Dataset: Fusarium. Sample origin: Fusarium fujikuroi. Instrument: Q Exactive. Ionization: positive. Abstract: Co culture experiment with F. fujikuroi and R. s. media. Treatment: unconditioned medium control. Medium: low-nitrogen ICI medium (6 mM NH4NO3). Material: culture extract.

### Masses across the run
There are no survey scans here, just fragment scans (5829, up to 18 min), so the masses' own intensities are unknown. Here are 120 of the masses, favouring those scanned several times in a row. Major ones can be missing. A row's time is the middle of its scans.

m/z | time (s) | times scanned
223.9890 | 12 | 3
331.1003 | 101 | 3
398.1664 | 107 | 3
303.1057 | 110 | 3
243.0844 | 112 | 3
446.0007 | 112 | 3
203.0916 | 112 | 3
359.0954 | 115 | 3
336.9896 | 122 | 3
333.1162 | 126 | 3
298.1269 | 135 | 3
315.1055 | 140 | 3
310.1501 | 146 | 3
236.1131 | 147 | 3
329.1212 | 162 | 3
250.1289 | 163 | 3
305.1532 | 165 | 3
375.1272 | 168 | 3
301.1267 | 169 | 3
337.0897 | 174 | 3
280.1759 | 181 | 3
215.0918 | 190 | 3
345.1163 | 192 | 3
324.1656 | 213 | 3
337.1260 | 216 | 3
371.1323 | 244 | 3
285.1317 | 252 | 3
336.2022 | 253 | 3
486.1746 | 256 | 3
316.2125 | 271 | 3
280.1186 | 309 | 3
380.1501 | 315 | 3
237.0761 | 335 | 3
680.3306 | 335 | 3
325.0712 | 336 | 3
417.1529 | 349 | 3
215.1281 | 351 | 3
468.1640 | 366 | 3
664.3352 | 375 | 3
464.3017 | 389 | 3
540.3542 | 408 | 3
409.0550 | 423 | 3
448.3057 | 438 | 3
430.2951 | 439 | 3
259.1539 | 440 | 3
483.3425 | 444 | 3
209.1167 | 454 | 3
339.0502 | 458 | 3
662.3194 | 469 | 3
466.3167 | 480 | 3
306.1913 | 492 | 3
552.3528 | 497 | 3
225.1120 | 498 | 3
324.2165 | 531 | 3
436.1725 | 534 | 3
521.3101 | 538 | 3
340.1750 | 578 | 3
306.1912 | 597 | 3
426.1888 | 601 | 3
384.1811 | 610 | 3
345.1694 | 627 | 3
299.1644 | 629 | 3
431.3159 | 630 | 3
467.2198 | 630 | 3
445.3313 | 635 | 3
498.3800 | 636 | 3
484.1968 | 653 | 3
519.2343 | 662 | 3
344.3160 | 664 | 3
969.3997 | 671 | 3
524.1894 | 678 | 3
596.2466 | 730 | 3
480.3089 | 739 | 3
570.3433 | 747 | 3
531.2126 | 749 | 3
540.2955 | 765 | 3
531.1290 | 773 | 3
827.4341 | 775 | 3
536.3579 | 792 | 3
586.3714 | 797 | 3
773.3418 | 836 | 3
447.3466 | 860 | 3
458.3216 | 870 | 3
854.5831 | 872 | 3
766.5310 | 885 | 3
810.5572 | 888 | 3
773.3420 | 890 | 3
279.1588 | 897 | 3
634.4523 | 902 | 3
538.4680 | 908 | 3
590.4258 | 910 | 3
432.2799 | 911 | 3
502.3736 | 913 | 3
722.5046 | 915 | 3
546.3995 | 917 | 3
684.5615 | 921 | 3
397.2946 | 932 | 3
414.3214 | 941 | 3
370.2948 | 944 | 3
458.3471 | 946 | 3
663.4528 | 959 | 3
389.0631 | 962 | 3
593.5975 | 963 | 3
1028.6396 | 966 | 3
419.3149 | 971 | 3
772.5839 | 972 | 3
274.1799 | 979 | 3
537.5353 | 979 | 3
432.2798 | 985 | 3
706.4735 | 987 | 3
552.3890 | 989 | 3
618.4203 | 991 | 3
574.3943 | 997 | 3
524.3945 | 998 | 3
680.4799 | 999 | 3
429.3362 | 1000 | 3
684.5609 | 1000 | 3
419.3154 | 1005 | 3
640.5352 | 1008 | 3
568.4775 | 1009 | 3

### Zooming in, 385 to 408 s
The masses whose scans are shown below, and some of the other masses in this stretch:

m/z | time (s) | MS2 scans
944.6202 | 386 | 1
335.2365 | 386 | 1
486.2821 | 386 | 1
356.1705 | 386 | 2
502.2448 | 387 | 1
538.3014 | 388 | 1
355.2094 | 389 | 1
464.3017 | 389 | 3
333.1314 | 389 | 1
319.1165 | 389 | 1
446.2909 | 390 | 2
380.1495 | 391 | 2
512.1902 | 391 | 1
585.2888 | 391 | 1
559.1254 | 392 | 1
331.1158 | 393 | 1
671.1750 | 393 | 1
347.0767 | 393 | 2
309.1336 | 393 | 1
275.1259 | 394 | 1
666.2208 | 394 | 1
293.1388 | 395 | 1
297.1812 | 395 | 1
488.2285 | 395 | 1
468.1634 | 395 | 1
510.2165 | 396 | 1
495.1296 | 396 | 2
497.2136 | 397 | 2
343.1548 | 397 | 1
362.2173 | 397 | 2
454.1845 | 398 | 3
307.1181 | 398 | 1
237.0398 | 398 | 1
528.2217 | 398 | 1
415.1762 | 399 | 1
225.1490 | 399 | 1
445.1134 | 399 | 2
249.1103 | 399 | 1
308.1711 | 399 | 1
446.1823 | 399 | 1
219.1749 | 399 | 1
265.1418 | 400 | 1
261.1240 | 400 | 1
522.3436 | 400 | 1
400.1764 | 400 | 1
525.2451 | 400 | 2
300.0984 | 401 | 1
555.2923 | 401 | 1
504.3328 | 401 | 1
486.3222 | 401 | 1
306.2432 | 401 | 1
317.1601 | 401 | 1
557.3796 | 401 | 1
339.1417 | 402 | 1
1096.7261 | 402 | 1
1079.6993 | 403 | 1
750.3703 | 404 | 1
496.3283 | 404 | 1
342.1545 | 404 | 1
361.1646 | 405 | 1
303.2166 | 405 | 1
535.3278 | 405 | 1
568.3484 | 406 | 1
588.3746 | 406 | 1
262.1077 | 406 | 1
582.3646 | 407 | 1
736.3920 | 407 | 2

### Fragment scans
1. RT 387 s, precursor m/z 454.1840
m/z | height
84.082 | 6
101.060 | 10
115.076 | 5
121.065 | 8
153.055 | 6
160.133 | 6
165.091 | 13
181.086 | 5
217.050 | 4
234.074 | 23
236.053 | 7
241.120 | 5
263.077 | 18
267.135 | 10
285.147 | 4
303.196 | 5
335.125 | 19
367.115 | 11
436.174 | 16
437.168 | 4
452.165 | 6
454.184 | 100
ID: Precursor loses H2O to 436.174. Candidate ion formulas, none certain: C23H29NNaO7+, score 0.52; C20H33KNO8+, score 0.33; C20H28N3O9+, score 0.12. Top candidate: [M+Na]+ of C23H29NO7. Under C23H29NNaO7+: assigned ions: 436.174 C23H27NNaO6+, 367.115 C19H20NaO6+, 335.125 C19H20NaO4+, 303.196 C19H27O3+, 285.147 C16H22NaO3+, 241.120 C14H18NaO2+, 236.053 C9H11NNaO5+, 234.074 C10H13NNaO4+, 217.050 C12H9O4+, 181.086 C10H13O3+, 165.091 C10H13O2+, 160.133 C8H18NO2+, 153.055 C8H9O3+, 121.065 C8H9O+, 115.076 C6H11O2+, 101.060 C5H9O2+, 84.082 C5H10N+.

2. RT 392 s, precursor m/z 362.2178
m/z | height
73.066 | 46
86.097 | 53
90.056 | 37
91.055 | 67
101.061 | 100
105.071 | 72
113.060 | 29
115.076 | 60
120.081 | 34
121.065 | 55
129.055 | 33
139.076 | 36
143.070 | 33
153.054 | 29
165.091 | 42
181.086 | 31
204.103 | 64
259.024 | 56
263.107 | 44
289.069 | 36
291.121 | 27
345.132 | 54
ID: Fragments with one fitting formula: 129.055 C6H9O3+, 121.065 C8H9O+, 120.081 C8H10N+, 115.076 C6H11O2+, 113.060 C6H9O2+, 105.071 C8H9+, 101.061 C5H9O2+, 91.055 C7H7+, 90.056 C3H8NO2+, 86.097 C5H12N+, 73.066 C4H9O+. Often a marker: 120.081 (phenylalanine immonium), 91.055 (benzyl or tropylium), 86.097 (leucine or isoleucine immonium); isomers are possible. Candidate ion formulas, none certain: C17H32NO7+, score 0.36.

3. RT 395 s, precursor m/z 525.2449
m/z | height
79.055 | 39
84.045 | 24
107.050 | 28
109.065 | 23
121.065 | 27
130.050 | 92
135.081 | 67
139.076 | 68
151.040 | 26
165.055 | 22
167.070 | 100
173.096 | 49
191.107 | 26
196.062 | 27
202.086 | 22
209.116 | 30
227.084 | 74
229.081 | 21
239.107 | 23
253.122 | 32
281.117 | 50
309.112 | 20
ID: Fragments with one fitting formula: 135.081 C9H11O+, 130.050 C5H8NO3+, 121.065 C8H9O+, 109.065 C7H9O+, 107.050 C7H7O+, 84.045 C4H6NO+, 79.055 C6H7+. Often a marker: 84.045 (glutamate or glutamine fragment); isomers are possible.

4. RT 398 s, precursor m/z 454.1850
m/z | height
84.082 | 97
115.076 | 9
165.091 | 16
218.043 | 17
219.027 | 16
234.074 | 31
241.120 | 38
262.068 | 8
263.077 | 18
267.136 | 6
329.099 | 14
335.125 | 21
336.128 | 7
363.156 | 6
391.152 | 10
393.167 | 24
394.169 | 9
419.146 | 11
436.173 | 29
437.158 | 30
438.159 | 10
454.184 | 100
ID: Likely calcium adduct ion: CaC17H33N3O7Na+. (p = 0.53)

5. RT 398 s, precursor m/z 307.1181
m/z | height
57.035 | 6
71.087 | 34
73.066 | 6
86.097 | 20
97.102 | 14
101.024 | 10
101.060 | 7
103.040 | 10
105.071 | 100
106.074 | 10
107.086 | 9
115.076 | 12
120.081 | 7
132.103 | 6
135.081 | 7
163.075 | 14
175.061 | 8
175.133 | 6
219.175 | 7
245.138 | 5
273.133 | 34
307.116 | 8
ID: Fragments with one fitting formula: 135.081 C9H11O+, 132.103 C6H14NO2+, 120.081 C8H10N+, 115.076 C6H11O2+, 107.086 C8H11+, 105.071 C8H9+, 103.040 C4H7O3+, 101.060 C5H9O2+, 101.024 C4H5O3+, 97.102 C7H13+, 86.097 C5H12N+, 73.066 C4H9O+, 71.087 C5H11+. Often a marker: 86.097 (leucine or isoleucine immonium); isomers are possible.

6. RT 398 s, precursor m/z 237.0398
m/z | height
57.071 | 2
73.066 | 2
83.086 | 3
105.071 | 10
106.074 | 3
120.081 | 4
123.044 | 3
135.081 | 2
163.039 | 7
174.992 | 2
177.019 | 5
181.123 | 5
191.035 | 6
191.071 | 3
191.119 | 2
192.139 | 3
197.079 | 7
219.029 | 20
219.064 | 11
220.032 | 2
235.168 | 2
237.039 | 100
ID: Precursor loses H2O to 219.029, CH2O2 to 191.035, C2H4O2 to 177.019, C2H2O3 to 163.039. Fragments with one fitting formula: 123.044 C7H7O2+.

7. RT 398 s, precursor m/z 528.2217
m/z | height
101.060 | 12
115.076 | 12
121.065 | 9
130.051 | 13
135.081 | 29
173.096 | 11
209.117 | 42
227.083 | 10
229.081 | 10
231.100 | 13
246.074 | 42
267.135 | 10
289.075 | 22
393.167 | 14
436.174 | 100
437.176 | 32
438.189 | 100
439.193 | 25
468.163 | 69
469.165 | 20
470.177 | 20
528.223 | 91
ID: Fragments with one fitting formula: 135.081 C9H11O+, 130.051 C5H8NO3+, 121.065 C8H9O+, 115.076 C6H11O2+, 101.060 C5H9O2+.

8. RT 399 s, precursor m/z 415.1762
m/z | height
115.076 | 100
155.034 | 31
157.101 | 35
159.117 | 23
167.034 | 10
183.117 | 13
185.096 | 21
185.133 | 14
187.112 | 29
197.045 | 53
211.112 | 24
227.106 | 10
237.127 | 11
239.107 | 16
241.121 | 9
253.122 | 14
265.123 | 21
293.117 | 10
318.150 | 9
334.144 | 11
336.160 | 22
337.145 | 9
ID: Likely calcium adduct ion: CaC14H34N3O6Cl+. (p = 0.55)

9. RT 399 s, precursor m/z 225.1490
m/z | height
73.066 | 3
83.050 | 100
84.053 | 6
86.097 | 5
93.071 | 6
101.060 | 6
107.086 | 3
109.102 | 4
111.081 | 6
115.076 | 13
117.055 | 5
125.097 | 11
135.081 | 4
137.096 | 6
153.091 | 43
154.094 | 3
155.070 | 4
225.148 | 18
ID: Best ion formula, uncertain: C13H21O3+. (p = 0.73).
Assigned peaks:
83.050 = C5H7O+
93.071 = C7H9+
101.060 = C5H9O2+
109.102 = C8H13+
111.081 = C7H11O+
115.076 = C6H11O2+
117.055 = C5H9O3+
125.097 = C8H13O+
137.096 = C9H13O+ loss of C4H8O2
153.091 = C9H13O2+ loss of C4H8O

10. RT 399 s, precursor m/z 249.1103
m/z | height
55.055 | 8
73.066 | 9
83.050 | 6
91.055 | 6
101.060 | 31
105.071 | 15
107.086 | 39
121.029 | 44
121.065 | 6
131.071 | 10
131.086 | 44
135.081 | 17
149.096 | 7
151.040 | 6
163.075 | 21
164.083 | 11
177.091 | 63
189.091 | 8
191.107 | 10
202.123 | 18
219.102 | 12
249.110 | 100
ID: Best ion formula, uncertain: C12H18NaO4+. This spectrum alone may not be enough to confirm it. (p = 0.51).
Assigned peaks:
73.066 = C4H9O+
83.050 = C5H7O+
91.055 = C7H7+
101.060 = C5H9O2+
105.071 = C8H9+
107.086 = C8H11+
121.029 = C7H5O2+
121.065 = C8H9O+
131.071 = C6H11O3+
131.086 = C10H11+
135.081 = C9H11O+
149.096 = C10H13O+
151.040 = C8H7O3+
163.075 = C10H11O2+
164.083 = C10H12O2+•
177.091 = C11H13O2+
189.091 = C12H13O2+
191.107 = C12H15O2+
249.110 = C12H18NaO4+ precursor

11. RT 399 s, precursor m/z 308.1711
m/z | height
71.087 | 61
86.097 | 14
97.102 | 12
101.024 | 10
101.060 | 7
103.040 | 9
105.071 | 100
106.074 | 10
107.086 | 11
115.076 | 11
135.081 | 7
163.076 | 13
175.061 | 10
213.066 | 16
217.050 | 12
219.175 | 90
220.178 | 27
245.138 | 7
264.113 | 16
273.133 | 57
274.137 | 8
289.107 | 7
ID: Fragments with one fitting formula: 115.076 C6H11O2+, 107.086 C8H11+, 105.071 C8H9+, 103.040 C4H7O3+, 101.060 C5H9O2+, 101.024 C4H5O3+, 97.102 C7H13+, 86.097 C5H12N+.

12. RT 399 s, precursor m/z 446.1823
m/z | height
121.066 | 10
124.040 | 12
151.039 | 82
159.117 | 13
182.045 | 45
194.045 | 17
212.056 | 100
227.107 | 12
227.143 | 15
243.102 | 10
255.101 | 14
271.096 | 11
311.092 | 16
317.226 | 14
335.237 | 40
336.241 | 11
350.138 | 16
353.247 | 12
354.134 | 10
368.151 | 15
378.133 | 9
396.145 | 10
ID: Fragments with one fitting formula: 159.117 C12H15+, 124.040 C6H6NO2+, 121.066 C8H9O+. Candidate ion formulas, none certain: C23H28NO8+, score 0.20.

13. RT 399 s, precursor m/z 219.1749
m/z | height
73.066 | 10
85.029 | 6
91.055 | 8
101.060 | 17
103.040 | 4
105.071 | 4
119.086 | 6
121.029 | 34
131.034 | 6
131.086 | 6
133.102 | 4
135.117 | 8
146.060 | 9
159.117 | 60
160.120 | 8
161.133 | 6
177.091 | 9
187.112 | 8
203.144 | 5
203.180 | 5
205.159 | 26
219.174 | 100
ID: Best ion formula, uncertain: C15H23O+. (p = 0.78).
Assigned peaks:
73.066 = C4H9O+
91.055 = C7H7+
105.071 = C8H9+
119.086 = C9H11+
131.086 = C10H11+ loss of C5H12O
133.102 = C10H13+ loss of C5H10O
135.117 = C10H15+ loss of C5H8O
159.117 = C12H15+ loss of C3H8O
161.133 = C12H17+ loss of C3H6O
203.144 = C14H19O+ loss of CH4
205.159 = C14H21O+ loss of CH2
219.174 = C15H23O+ precursor

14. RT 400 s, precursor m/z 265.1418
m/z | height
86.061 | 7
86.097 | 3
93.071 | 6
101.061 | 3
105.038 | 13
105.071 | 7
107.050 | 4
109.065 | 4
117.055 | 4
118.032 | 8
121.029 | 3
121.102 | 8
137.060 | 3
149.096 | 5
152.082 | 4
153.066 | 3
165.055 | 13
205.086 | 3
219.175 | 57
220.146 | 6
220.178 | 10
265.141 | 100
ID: Fragments with one fitting formula: 152.082 C7H10N3O+, 121.102 C9H13+, 117.055 C5H9O3+, 109.065 C7H9O+, 101.061 C5H9O2+, 93.071 C7H9+, 86.097 C5H12N+, 86.061 C4H8NO+.

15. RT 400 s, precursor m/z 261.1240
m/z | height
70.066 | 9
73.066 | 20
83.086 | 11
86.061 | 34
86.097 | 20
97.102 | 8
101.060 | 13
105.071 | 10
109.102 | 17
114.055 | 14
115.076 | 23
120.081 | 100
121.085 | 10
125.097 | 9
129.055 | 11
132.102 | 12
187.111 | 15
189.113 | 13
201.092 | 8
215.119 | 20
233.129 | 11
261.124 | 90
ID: Likely formula C14H16N2O3 ([M+H]+, ion C14H17N2O3+). (p = 0.98).
Assigned peaks:
70.066 = C4H8N+
73.066 = C4H9O+
83.086 = C6H11+
86.061 = C4H8NO+
86.097 = C5H12N+
97.102 = C7H13+
101.060 = C5H9O2+
105.071 = C8H9+
109.102 = C8H13+
114.055 = C5H8NO2+
115.076 = C6H11O2+
120.081 = C8H10N+
125.097 = C8H13O+
129.055 = C6H9O3+
201.092 = C13H13O2+ loss of CH4N2O
215.119 = C13H15N2O+ loss of CH2O2
233.129 = C13H17N2O2+ loss of CO
261.124 = C14H17N2O3+ precursor
Candidates for C14H16N2O3 [M+H]+, with the chance of each:
cyclo(Phe-4-Hyp), O=C1C(Cc2ccccc2)N=C(O)C2CC(O)CN12 0.34
cyclo(-L-Phe-D-6-Hyp), O=C1C(Cc2ccccc2)N=C(O)C2(O)CCCN12 0.21
O=C1NC(Cc2ccccc2)C(=O)N2CCC(O)C12 0.07
3S-hydroxylcyclo(S-Pro-S-Phe), O=C1NC(Cc2ccccc2)C(=O)N2C(O)CCC12 0.05
not listed 0.33

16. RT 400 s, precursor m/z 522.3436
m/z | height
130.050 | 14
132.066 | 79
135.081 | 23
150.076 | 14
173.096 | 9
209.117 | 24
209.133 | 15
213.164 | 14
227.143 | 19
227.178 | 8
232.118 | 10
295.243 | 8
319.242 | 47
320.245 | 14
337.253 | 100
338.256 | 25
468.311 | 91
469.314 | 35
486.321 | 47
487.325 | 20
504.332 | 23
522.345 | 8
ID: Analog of Pro-CA (CC(CCC(=O)N1CCCC1C(=O)O)C1CCC2C3C(O)CC4CC(O)CCC4(C)C3CC(O)C12C); mass difference +15.9949, +O. Ion C29H48NO7+, neutral C29H47NO7. Probably an extra oxygen (hydroxylated or oxidized form); the site is not known. The link is tentative.
Assigned peaks:
130.050 = C5H8NO3+
132.066 = C5H10NO3+
135.081 = C9H11O+
173.096 = C12H13O+
209.133 = C16H17+
213.164 = C16H21+
227.143 = C16H19O+
295.243 = C22H31+
468.311 = C29H42NO4+ loss of 3 H2O
486.321 = C29H44NO5+ loss of 2 H2O
522.345 = C29H48NO7+ precursor

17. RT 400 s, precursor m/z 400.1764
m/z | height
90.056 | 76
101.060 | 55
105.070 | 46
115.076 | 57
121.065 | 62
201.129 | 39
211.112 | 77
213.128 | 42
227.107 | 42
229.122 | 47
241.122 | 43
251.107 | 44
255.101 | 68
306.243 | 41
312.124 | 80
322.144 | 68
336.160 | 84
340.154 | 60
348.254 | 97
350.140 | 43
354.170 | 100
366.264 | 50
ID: Best ion formula, uncertain: C22H26NO6+. A better scan would help confirm this. (p = 0.50).
Assigned peaks:
90.056 = C3H8NO2+
101.060 = C5H9O2+
105.070 = C8H9+
115.076 = C6H11O2+
121.065 = C8H9O+
201.129 = C14H17O+
211.112 = C15H15O+
213.128 = C15H17O+
227.107 = C15H15O2+
229.122 = C15H17O2+
241.122 = C16H17O2+
251.107 = C17H15O2+
255.101 = C16H15O3+
312.124 = C18H18NO4+ loss of C4H8O2
322.144 = C20H20NO3+ loss of C2H6O3
336.160 = C21H22NO3+ loss of CH2O2 + H2O
340.154 = C20H22NO4+ loss of C2H4O2
350.140 = C21H20NO4+
354.170 = C21H24NO4+ loss of CH2O2

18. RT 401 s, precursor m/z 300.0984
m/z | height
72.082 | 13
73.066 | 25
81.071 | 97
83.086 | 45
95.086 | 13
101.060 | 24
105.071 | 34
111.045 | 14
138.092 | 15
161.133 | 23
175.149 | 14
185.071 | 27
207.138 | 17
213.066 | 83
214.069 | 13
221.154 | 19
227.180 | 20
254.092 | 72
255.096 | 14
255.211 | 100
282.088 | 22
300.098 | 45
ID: Precursor loses H2O to 282.088. Fragments with one fitting formula: 161.133 C12H17+, 138.092 C8H12NO+, 111.045 C6H7O2+, 105.071 C8H9+, 101.060 C5H9O2+, 95.086 C7H11+, 83.086 C6H11+, 81.071 C6H9+, 73.066 C4H9O+, 72.082 C4H10N+.

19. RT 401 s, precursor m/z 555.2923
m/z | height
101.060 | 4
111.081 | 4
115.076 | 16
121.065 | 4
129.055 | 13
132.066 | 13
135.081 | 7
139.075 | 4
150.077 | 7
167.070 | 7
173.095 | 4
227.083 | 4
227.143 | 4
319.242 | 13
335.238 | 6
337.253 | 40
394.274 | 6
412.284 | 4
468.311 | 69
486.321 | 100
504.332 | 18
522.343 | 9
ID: Best ion formula, uncertain: C30H44NaO8+.

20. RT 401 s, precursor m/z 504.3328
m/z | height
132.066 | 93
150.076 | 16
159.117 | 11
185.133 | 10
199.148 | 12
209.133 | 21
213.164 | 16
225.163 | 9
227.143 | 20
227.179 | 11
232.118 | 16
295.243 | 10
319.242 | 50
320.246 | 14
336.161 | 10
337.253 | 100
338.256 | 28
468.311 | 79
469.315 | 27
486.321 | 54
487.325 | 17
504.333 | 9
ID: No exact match. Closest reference: Ser-CA, CC(CCC(=O)NC(CO)C(=O)O)C1CCC2C3C(O)CC4CC(O)CCC4(C)C3CC(O)C12C ([M+H-H2O]+ 478.3163), shifted by +26.0157 (+C2H2). That gives C29H46NO6+. Most simply C2H2 more (two carbons and a double bond), position undetermined. The scaffold is a hypothesis.
Assigned peaks:
132.066 = C5H10NO3+
159.117 = C12H15+
185.133 = C14H17+
199.148 = C15H19+
209.133 = C16H17+
213.164 = C16H21+
227.143 = C16H19O+
227.179 = C17H23+
295.243 = C22H31+
337.253 = C24H33O+
468.311 = C29H42NO4+ loss of 2 H2O
486.321 = C29H44NO5+ loss of H2O
504.333 = C29H46NO6+ precursor

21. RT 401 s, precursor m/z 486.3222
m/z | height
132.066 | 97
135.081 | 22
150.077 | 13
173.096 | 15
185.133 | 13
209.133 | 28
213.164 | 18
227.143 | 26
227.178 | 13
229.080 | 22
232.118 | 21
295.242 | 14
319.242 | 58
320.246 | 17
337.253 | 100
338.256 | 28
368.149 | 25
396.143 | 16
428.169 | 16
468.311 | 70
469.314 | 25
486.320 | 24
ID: Best ion formula, uncertain: C29H44NO5+. (p = 0.76).
Assigned peaks:
132.066 = C5H10NO3+
135.081 = C9H11O+
150.077 = C5H12NO4+
173.096 = C12H13O+
185.133 = C14H17+
209.133 = C16H17+
213.164 = C16H21+
227.143 = C16H19O+
232.118 = C10H18NO5+
295.242 = C22H31+
319.242 = C24H31+
337.253 = C24H33O+
468.311 = C29H42NO4+ loss of H2O
486.320 = C29H44NO5+ precursor

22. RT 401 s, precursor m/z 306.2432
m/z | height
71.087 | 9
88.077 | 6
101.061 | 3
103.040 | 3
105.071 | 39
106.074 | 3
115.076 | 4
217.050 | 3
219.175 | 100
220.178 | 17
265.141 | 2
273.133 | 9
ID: Best ion formula, uncertain: C19H32NO2+. (p = 0.58).
Assigned peaks:
71.087 = C5H11+
88.077 = C4H10NO+
105.071 = C8H9+
115.076 = C6H11O2+
219.175 = C15H23O+ loss of C4H9NO

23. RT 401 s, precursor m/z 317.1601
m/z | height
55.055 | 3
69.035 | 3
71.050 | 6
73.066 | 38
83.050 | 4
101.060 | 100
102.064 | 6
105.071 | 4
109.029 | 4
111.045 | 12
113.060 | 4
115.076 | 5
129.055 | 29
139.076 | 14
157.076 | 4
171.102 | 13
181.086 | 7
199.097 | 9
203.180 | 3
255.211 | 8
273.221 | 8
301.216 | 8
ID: Precursor loses C6H10O4 to 171.102. Candidate ion formulas, none certain: C15H25O7+, score 0.55. Top candidate: [M+H]+ of C15H24O7. Under C15H25O7+: assigned product ions: 199.097 C10H15O4+, 181.086 C10H13O3+, 171.102 C9H15O3+, 139.076 C8H11O2+, 129.055 C6H9O3+, 115.076 C6H11O2+, 111.045 C6H7O2+, 105.071 C8H9+, 101.060 C5H9O2+, 83.050 C5H7O+, 73.066 C4H9O+, 71.050 C4H7O+.

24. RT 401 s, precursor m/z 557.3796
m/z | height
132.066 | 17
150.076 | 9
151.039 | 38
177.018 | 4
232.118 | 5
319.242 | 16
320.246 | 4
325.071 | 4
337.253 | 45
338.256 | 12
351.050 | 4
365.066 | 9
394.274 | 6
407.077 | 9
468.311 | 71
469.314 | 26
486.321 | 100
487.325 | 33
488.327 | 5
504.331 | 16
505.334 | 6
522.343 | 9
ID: Likely formula C29H49NO8 ([M+NH4]+, ion C29H53N2O8+). (p = 0.90). Likely class: Steroids and steroid derivatives.
Assigned peaks:
132.066 = C5H10NO3+
150.076 = C5H12NO4+
151.039 = C8H7O3+
177.018 = C9H5O4+
232.118 = C10H18NO5+
394.274 = C26H36NO2+
468.311 = C29H42NO4+
486.321 = C29H44NO5+
504.331 = C29H46NO6+ loss of 2 H2O + NH3
522.343 = C29H48NO7+ loss of H2O + NH3
Candidates for C29H49NO8 [M+NH4]+, with the chance of each:
CC(CCC(=O)NCC(=O)OCC(O)CO)C1CCC2C3C(O)CC4CC(O)CCC4(C)C3CC(O)C12C (in silico) 0.21
not listed 0.79

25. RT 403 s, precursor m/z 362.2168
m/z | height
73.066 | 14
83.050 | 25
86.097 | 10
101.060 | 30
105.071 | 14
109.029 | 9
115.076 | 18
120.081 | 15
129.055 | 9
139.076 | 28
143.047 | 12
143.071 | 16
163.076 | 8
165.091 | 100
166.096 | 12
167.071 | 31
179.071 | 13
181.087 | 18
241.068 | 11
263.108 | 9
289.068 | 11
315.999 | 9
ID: Fragments with one fitting formula: 143.071 C7H11O3+, 129.055 C6H9O3+, 120.081 C8H10N+, 115.076 C6H11O2+, 109.029 C6H5O2+, 105.071 C8H9+, 101.060 C5H9O2+, 86.097 C5H12N+, 83.050 C5H7O+. Candidate ion formulas, none certain: C17H32NO7+, score 0.45.

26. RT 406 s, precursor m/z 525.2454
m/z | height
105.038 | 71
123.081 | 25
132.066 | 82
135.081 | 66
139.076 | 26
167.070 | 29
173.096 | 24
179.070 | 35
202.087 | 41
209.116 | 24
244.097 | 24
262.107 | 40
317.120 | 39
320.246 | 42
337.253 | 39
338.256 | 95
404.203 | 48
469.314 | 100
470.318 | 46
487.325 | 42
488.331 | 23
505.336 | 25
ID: Fragments with one fitting formula: 135.081 C9H11O+, 132.066 C5H10NO3+, 123.081 C8H11O+.

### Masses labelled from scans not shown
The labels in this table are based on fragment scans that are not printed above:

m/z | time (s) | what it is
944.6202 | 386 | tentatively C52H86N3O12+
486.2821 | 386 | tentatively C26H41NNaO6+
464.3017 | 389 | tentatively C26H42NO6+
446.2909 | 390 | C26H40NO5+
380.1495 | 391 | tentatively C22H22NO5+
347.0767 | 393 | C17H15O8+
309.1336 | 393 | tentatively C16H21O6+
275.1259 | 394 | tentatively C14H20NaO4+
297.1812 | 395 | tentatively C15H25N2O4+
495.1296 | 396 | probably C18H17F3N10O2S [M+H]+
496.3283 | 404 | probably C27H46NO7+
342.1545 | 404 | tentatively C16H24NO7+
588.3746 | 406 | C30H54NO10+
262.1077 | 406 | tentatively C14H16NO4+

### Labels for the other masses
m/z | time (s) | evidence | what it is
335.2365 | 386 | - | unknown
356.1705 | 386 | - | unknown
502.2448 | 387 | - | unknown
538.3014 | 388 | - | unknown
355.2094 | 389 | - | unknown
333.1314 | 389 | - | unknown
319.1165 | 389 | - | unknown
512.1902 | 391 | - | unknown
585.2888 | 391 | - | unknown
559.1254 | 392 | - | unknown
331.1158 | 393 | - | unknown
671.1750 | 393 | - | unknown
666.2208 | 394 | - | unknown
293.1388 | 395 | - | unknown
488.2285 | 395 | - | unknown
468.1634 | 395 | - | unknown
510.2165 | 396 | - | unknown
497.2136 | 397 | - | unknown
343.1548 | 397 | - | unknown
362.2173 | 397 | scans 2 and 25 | unknown
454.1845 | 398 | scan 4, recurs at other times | probably a calcium adduct ion (perhaps background, or a peak's tail)
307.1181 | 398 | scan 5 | unknown
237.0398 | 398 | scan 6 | unknown
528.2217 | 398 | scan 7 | unknown
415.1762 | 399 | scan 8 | probably a calcium adduct ion
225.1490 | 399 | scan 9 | tentatively C13H21O3+
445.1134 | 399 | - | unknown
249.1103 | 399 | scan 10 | tentatively C12H18NaO4+
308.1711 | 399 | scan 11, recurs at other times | unknown (perhaps background, or a peak's tail)
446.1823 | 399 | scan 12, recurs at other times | unknown (perhaps background, or a peak's tail)
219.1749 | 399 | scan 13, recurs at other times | tentatively C15H23O+ (perhaps background, or a peak's tail)
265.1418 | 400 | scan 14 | unknown
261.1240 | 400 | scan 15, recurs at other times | probably C14H16N2O3 [M+H]+ (perhaps background, or a peak's tail)
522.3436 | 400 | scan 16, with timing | probably [M+H-H2O]+ of the molecule that gives 557.3796 (C29H49NO8)
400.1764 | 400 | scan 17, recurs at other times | tentatively C22H26NO6+ (perhaps background, or a peak's tail)
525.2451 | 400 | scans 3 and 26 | unknown
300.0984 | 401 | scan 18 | unknown
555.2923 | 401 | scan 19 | tentatively C30H44NaO8+
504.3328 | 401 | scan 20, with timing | probably [M+H-2H2O]+ of the molecule that gives 557.3796 (C29H49NO8)
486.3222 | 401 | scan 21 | tentatively C29H44NO5+
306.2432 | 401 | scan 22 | tentatively C19H32NO2+
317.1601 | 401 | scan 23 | unknown
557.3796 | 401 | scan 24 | probably C29H49NO8 [M+NH4]+
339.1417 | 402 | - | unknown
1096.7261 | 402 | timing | probably [2M+NH4]+ of the molecule that gives 557.3796 (C29H49NO8)
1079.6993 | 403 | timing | probably [2M+H]+ of the molecule that gives 557.3796 (C29H49NO8)
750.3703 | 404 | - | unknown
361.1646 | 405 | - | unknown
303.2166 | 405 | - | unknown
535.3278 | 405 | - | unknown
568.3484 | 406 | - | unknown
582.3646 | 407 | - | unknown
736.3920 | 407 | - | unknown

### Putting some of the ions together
- At 401 s, 5 masses probably come from one molecule, C29H49NO8: 557.3796 [M+NH4]+, 522.3436 [M+H-H2O]+, 504.3328 [M+H-2H2O]+, 1079.6993 [2M+H]+ and 1096.7261 [2M+NH4]+.